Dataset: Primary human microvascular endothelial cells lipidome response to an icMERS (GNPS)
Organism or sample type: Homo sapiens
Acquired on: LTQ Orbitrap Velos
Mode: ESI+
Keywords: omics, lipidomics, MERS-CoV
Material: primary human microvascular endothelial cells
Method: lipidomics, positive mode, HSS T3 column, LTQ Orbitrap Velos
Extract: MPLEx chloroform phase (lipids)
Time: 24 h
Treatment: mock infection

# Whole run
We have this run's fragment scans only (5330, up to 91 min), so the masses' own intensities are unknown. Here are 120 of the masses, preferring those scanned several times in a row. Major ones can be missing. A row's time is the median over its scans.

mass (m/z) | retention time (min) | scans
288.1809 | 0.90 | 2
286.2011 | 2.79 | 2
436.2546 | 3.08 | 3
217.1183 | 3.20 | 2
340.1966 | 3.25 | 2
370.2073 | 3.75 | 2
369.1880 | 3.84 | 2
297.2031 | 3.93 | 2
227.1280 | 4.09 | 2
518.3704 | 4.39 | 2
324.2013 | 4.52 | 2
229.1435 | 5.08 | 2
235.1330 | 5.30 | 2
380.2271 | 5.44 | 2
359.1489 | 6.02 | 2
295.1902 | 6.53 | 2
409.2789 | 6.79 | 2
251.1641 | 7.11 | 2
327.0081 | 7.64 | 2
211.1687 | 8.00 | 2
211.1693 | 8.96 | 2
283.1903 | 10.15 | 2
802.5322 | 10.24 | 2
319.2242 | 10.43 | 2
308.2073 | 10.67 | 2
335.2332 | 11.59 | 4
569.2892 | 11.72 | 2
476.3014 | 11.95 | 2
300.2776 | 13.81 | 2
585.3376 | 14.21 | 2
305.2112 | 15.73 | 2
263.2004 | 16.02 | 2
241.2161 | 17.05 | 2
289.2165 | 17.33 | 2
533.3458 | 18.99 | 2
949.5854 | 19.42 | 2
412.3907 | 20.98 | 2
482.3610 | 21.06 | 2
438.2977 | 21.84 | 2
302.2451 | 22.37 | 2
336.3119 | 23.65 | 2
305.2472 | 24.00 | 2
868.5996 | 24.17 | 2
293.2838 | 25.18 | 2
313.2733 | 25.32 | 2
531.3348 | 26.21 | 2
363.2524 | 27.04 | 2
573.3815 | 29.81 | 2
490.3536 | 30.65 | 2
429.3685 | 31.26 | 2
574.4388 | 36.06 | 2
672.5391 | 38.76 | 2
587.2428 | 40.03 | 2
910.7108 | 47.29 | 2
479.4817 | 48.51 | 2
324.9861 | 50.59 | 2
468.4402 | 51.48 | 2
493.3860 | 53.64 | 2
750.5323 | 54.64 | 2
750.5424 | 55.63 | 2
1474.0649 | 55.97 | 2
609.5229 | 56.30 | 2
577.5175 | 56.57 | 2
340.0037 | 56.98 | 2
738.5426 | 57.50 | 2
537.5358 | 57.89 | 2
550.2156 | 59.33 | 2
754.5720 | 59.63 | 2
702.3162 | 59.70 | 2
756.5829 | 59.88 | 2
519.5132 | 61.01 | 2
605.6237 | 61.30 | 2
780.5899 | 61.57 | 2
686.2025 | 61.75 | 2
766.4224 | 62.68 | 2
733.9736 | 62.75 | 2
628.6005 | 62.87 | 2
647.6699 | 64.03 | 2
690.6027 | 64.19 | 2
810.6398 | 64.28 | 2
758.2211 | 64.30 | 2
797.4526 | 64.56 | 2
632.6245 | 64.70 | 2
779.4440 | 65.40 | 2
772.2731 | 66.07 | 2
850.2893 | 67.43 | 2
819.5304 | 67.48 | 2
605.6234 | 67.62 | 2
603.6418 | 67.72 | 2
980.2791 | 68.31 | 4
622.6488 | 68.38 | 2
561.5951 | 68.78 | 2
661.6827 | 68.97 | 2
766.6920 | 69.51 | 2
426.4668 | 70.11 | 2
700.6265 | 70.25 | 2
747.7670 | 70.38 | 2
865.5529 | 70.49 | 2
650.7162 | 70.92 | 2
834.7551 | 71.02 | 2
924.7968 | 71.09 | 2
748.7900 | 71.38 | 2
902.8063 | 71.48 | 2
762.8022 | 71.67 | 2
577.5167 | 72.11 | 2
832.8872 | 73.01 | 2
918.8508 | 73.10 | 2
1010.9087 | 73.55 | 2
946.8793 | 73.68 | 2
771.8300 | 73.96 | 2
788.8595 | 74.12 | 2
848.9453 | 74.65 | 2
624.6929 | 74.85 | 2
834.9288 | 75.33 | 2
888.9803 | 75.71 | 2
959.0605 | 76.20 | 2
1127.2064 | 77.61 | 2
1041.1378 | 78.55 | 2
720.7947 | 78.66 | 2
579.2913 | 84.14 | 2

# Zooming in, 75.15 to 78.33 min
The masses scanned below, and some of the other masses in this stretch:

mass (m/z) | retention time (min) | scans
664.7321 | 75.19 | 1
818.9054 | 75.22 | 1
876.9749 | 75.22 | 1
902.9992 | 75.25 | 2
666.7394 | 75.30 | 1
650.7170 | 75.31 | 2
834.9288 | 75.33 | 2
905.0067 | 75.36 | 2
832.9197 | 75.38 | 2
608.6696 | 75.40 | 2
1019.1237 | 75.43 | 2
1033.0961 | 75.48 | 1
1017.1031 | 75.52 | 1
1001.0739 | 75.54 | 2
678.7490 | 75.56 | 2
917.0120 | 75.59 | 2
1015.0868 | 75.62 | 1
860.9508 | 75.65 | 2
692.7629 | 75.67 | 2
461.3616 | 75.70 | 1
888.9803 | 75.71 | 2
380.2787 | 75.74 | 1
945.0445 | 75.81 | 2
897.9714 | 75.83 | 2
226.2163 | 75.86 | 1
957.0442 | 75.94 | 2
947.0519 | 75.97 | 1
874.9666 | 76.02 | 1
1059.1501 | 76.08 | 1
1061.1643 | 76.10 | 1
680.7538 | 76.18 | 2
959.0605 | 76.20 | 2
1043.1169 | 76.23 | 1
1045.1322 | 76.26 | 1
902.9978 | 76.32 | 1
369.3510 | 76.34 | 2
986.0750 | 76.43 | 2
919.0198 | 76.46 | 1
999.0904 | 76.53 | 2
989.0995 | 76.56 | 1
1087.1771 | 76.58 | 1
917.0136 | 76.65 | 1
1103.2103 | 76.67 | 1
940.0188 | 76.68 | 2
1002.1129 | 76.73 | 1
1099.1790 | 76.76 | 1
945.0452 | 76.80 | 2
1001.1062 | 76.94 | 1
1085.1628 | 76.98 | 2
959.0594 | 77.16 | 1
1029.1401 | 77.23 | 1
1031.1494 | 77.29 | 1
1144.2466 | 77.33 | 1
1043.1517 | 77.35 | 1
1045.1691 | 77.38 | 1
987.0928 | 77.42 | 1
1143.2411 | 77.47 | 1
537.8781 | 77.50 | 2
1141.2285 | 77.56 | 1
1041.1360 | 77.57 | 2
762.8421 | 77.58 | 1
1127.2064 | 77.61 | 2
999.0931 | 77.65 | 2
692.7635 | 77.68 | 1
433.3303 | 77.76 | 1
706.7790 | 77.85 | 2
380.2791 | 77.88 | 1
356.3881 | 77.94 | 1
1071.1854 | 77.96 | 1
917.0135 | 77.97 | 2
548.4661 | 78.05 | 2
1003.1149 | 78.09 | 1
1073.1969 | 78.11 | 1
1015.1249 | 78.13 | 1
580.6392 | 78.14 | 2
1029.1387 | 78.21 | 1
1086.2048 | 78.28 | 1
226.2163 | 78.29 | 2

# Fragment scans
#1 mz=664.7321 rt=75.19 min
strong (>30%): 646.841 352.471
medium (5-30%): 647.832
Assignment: Likely inorganic or metal-containing ion. This scan alone may not settle the call.

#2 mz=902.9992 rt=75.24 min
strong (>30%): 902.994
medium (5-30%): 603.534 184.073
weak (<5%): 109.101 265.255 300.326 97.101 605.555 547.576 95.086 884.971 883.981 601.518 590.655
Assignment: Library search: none. No formula scored well. By mass alone: 109.101 C8H13+, 97.101 C7H13+, 95.086 C7H11+.

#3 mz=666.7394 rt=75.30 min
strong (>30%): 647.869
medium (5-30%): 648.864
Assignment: Likely inorganic or metal-containing ion. This scan alone may not settle the call.

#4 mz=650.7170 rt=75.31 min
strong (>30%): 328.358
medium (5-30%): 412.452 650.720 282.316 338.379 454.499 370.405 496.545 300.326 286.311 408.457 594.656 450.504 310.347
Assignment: Tentative composition C44H92NO+.
Peak formulas, by exact mass:
- m/z 282.316 C19H40N+
- m/z 286.311 C18H40NO+
- m/z 300.326 C19H42NO+
- m/z 310.347 C21H44N+
- m/z 328.358 C21H46NO+
- m/z 338.379 C23H48N+
- m/z 370.405 C24H52NO+
- m/z 408.457 C28H58N+
- m/z 412.452 C27H58NO+
- m/z 450.504 C31H64N+
- m/z 454.499 C30H64NO+
- m/z 496.545 C33H70NO+
- m/z 594.656 C40H84NO+ (loss of C4H8)
- m/z 650.720 C44H92NO+ (precursor)

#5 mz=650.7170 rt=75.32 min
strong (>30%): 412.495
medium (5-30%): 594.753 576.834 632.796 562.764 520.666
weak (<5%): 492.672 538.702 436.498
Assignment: Likely inorganic or metal-containing ion.

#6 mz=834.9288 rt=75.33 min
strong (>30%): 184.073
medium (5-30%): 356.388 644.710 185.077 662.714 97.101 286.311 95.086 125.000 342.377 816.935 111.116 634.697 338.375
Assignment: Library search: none. No formula scored well. By mass alone: 111.116 C8H15+, 97.101 C7H13+, 95.086 C7H11+.

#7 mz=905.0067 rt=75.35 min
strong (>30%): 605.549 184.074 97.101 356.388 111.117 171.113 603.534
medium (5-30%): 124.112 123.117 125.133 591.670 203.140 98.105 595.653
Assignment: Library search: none. No formula scored well. By mass alone: 171.113 C8H15N2O2+, 125.133 C9H17+, 124.112 C8H14N+, 123.117 C9H15+, 111.117 C8H15+, 97.101 C7H13+.

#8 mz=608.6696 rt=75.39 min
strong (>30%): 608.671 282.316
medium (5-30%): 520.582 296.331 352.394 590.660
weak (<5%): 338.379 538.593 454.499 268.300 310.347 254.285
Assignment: Composition C41H86NO+; not identified further.
Peak formulas, by exact mass:
- m/z 282.316 C19H40N+
- m/z 296.331 C20H42N+
- m/z 338.379 C23H48N+
- m/z 352.394 C24H50N+
- m/z 454.499 C30H64NO+
- m/z 520.582 C36H74N+ (loss of C5H12O)
- m/z 538.593 C36H76NO+ (loss of C5H10)
- m/z 590.660 C41H84N+ (loss of H2O)
- m/z 608.671 C41H86NO+ (precursor)

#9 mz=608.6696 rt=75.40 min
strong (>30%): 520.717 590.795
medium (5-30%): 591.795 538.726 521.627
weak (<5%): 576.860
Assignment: Composition C41H86NO+; not identified further. This scan alone may not settle the call.

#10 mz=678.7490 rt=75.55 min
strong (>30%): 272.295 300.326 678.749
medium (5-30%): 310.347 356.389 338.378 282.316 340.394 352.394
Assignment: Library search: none. Formula candidates: C46H96NO+, score 0.82. Assuming C46H96NO+: fragments: 356.389 C23H50NO+, 352.394 C24H50N+, 340.394 C23H50N+, 338.378 C23H48N+, 310.347 C21H44N+, 300.326 C19H42NO+, 282.316 C19H40N+, 272.295 C17H38NO+.

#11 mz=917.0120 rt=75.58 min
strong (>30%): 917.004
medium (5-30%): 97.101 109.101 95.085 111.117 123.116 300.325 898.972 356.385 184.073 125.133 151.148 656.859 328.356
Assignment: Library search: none. No formula scored well. By mass alone: 151.148 C11H19+, 125.133 C9H17+, 123.116 C9H15+, 111.117 C8H15+, 109.101 C8H13+, 97.101 C7H13+, 95.085 C7H11+.

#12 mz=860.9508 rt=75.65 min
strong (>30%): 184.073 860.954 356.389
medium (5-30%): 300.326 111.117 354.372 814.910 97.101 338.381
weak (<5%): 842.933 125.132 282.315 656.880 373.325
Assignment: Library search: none. No formula scored well. By mass alone: 111.117 C8H15+, 97.101 C7H13+.

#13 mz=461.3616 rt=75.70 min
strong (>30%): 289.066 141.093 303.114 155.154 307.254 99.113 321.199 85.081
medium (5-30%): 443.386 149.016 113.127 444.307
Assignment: Composition C29H49O4+; not identified further. This scan alone may not settle the call. Much of the strong signal is not assigned to this ion.

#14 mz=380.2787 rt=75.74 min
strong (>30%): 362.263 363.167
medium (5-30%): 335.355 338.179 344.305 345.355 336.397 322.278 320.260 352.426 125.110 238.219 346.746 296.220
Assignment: Tentative composition C22H38NO4+. Much of the strong signal is not assigned to this ion.

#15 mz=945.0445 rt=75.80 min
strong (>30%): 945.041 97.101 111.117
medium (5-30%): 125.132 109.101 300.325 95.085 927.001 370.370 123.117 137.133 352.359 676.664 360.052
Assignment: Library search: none. No formula scored well. By mass alone: 137.133 C10H17+, 125.132 C9H17+, 123.117 C9H15+, 111.117 C8H15+, 109.101 C8H13+, 97.101 C7H13+, 95.085 C7H11+.

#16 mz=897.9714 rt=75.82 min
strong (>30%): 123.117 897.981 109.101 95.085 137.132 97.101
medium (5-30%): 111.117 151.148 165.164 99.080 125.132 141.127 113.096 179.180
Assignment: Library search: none. No formula scored well. By mass alone: 165.164 C12H21+, 151.148 C11H19+, 141.127 C9H17O+, 137.132 C10H17+, 125.132 C9H17+, 123.117 C9H15+, 113.096 C7H13O+, 111.117 C8H15+, 109.101 C8H13+, 99.080 C6H11O+, 97.101 C7H13+, 95.085 C7H11+.

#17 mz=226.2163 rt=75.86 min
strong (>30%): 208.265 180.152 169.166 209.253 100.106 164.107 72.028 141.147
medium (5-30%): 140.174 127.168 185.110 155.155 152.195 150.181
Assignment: Tentative composition C14H28NO+. This scan alone may not settle the call. Much of the strong signal is not assigned to this ion.

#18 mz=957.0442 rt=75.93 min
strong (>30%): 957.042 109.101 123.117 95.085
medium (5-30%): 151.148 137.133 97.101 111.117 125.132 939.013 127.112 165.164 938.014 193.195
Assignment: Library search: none. No formula scored well. By mass alone: 165.164 C12H21+, 151.148 C11H19+, 137.133 C10H17+, 127.112 C8H15O+, 125.132 C9H17+, 123.117 C9H15+, 111.117 C8H15+, 109.101 C8H13+, 97.101 C7H13+, 95.085 C7H11+.

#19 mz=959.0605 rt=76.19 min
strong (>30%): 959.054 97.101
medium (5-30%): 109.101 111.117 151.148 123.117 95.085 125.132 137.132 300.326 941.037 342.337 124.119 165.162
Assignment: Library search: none. No formula scored well. By mass alone: 151.148 C11H19+, 137.132 C10H17+, 125.132 C9H17+, 123.117 C9H15+, 111.117 C8H15+, 109.101 C8H13+, 97.101 C7H13+, 95.085 C7H11+.

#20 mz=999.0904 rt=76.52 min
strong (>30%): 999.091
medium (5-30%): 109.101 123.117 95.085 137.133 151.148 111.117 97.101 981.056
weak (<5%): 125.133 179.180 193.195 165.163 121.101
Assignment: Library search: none. No formula scored well. By mass alone: 151.148 C11H19+, 137.133 C10H17+, 125.133 C9H17+, 123.117 C9H15+, 121.101 C9H13+, 111.117 C8H15+, 109.101 C8H13+, 97.101 C7H13+, 95.085 C7H11+.

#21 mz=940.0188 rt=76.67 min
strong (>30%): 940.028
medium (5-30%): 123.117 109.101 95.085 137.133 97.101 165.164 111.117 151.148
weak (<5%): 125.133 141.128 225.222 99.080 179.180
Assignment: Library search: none. No formula scored well. By mass alone: 165.164 C12H21+, 151.148 C11H19+, 141.128 C9H17O+, 137.133 C10H17+, 125.133 C9H17+, 123.117 C9H15+, 111.117 C8H15+, 109.101 C8H13+, 99.080 C6H11O+, 97.101 C7H13+, 95.085 C7H11+.

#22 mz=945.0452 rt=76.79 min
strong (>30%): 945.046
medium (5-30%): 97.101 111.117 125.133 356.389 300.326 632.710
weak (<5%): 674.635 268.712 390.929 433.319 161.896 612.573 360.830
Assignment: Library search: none. No formula scored well. By mass alone: 111.117 C8H15+, 97.101 C7H13+.

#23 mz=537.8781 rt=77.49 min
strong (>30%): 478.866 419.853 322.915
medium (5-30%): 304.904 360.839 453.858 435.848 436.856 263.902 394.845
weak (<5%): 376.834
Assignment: Likely inorganic or metal-containing ion.

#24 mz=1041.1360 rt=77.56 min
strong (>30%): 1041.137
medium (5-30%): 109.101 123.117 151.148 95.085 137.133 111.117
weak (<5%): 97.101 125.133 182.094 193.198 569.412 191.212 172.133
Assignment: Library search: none. No formula scored well. By mass alone: 172.133 C9H18NO2+, 151.148 C11H19+, 137.133 C10H17+, 125.133 C9H17+, 123.117 C9H15+, 111.117 C8H15+, 109.101 C8H13+, 97.101 C7H13+, 95.085 C7H11+.

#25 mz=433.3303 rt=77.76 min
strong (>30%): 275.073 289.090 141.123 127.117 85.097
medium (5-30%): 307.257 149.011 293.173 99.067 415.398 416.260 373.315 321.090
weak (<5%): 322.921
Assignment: Tentative composition C27H45O4+. This scan alone may not settle the call. Much of the strong signal is not assigned to this ion.

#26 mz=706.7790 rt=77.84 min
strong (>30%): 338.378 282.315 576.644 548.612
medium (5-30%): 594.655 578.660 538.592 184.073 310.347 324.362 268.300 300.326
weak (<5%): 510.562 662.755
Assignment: Tentative composition C48H100NO+.
Peak formulas, by exact mass:
- m/z 268.300 C18H38N+
- m/z 282.315 C19H40N+
- m/z 300.326 C19H42NO+
- m/z 310.347 C21H44N+
- m/z 324.362 C22H46N+
- m/z 338.378 C23H48N+
- m/z 538.592 C36H76NO+
- m/z 548.612 C38H78N+
- m/z 576.644 C40H82N+
- m/z 578.660 C40H84N+
- m/z 594.655 C40H84NO+

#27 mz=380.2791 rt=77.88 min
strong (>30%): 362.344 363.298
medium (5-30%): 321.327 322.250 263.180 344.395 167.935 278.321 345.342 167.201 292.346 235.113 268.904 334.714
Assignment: Tentative composition C22H38NO4+. Much of the strong signal is not assigned to this ion.

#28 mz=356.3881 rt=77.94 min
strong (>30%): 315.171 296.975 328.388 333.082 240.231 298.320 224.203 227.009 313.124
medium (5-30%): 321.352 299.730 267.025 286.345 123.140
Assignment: Tentative composition C23H50NO+. This scan alone may not settle the call. Much of the strong signal is not assigned to this ion.

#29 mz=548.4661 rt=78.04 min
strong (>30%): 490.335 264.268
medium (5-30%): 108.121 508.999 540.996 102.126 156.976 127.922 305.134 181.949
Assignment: Tentative composition C34H62NO4+. This scan alone may not settle the call.

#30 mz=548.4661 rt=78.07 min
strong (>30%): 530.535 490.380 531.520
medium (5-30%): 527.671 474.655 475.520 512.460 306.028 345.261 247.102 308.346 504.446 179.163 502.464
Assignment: Tentative composition C34H62NO4+. This scan alone may not settle the call.

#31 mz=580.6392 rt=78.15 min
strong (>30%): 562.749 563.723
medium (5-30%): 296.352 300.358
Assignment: Likely inorganic or metal-containing ion.

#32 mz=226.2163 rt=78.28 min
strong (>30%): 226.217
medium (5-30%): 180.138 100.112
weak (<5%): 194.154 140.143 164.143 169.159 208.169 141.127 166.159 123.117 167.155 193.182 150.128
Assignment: Tentative composition C14H28NO+.
Peak formulas, by exact mass:
- m/z 100.112 C6H14N+
- m/z 123.117 C9H15+
- m/z 140.143 C9H18N+ (loss of C5H10O)
- m/z 141.127 C9H17O+ (loss of C5H11N)
- m/z 164.143 C11H18N+
- m/z 166.159 C11H20N+ (loss of C3H8O)
- m/z 169.159 C11H21O+ (loss of C3H7N)
- m/z 226.217 C14H28NO+ (precursor)

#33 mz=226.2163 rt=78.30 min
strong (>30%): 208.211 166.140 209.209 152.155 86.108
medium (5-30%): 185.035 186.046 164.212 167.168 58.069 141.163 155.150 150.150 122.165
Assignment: Tentative composition C14H28NO+. This scan alone may not settle the call. Much of the strong signal is not assigned to this ion.

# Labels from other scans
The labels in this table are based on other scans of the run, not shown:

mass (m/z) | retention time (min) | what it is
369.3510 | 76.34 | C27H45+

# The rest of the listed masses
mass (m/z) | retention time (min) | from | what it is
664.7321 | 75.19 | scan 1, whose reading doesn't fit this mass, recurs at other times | unlabelled (perhaps background, or a peak's tail)
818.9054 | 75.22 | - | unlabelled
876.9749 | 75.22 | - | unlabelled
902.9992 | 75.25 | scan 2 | unlabelled
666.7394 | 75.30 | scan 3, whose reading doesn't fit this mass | unlabelled
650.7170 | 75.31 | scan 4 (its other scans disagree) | tentatively C44H92NO+
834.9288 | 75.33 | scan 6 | unlabelled
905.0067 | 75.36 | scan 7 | unlabelled
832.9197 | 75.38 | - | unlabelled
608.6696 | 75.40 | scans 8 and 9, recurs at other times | C41H86NO+ (perhaps background, or a peak's tail)
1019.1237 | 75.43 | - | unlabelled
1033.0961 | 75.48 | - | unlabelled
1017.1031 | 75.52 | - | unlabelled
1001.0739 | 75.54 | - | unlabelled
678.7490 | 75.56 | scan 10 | unlabelled
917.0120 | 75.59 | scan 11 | unlabelled
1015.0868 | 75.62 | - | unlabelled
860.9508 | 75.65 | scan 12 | unlabelled
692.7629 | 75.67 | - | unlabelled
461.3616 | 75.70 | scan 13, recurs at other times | probably C29H49O4+ (the spectrum may be mixed) (perhaps background, or a peak's tail)
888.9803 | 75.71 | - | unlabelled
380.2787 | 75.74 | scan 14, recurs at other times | tentatively C22H38NO4+ (the spectrum may be mixed) (perhaps background, or a peak's tail)
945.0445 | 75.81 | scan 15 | unlabelled
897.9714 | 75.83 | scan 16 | unlabelled
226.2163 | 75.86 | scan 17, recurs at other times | tentatively C14H28NO+ (the spectrum may be mixed) (perhaps background, or a peak's tail)
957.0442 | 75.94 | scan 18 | unlabelled
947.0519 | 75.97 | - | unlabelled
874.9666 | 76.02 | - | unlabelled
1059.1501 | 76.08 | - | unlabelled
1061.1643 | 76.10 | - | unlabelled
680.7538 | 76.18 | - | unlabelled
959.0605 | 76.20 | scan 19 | unlabelled
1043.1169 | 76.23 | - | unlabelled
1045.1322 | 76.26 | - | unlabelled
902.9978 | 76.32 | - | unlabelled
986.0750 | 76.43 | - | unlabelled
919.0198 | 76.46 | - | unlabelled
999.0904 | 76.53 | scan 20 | unlabelled
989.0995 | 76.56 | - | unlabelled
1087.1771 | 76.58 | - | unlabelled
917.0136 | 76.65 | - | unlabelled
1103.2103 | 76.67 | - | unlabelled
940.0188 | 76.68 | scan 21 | unlabelled
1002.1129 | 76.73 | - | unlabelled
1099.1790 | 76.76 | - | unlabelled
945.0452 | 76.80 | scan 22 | unlabelled
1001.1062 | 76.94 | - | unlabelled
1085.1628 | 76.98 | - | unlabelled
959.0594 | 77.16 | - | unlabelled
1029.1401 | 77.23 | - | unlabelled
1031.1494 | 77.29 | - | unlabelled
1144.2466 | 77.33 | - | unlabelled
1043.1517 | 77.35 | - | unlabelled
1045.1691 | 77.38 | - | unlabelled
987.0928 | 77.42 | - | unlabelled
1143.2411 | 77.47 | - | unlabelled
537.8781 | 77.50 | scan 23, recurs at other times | probably an inorganic or metal-containing ion (perhaps background, or a peak's tail)
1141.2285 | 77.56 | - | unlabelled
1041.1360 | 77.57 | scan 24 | unlabelled
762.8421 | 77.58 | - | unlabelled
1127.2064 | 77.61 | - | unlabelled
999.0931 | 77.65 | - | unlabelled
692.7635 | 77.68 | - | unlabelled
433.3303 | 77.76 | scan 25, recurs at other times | tentatively C27H45O4+ (the spectrum may be mixed) (perhaps background, or a peak's tail)
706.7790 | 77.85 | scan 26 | tentatively C48H100NO+
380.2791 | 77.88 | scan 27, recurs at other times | tentatively C22H38NO4+ (the spectrum may be mixed) (perhaps background, or a peak's tail)
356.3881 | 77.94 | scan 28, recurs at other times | tentatively C23H50NO+ (the spectrum may be mixed) (perhaps background, or a peak's tail)
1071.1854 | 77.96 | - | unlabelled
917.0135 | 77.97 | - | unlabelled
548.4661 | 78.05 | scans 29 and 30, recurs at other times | tentatively C34H62NO4+ (perhaps background, or a peak's tail)
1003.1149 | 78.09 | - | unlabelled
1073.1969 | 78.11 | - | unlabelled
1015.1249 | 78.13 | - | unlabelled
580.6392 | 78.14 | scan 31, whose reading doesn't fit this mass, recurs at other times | unlabelled (perhaps background, or a peak's tail)
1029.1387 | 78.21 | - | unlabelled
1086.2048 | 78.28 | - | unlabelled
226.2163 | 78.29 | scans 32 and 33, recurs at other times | tentatively C14H28NO+ (perhaps background, or a peak's tail)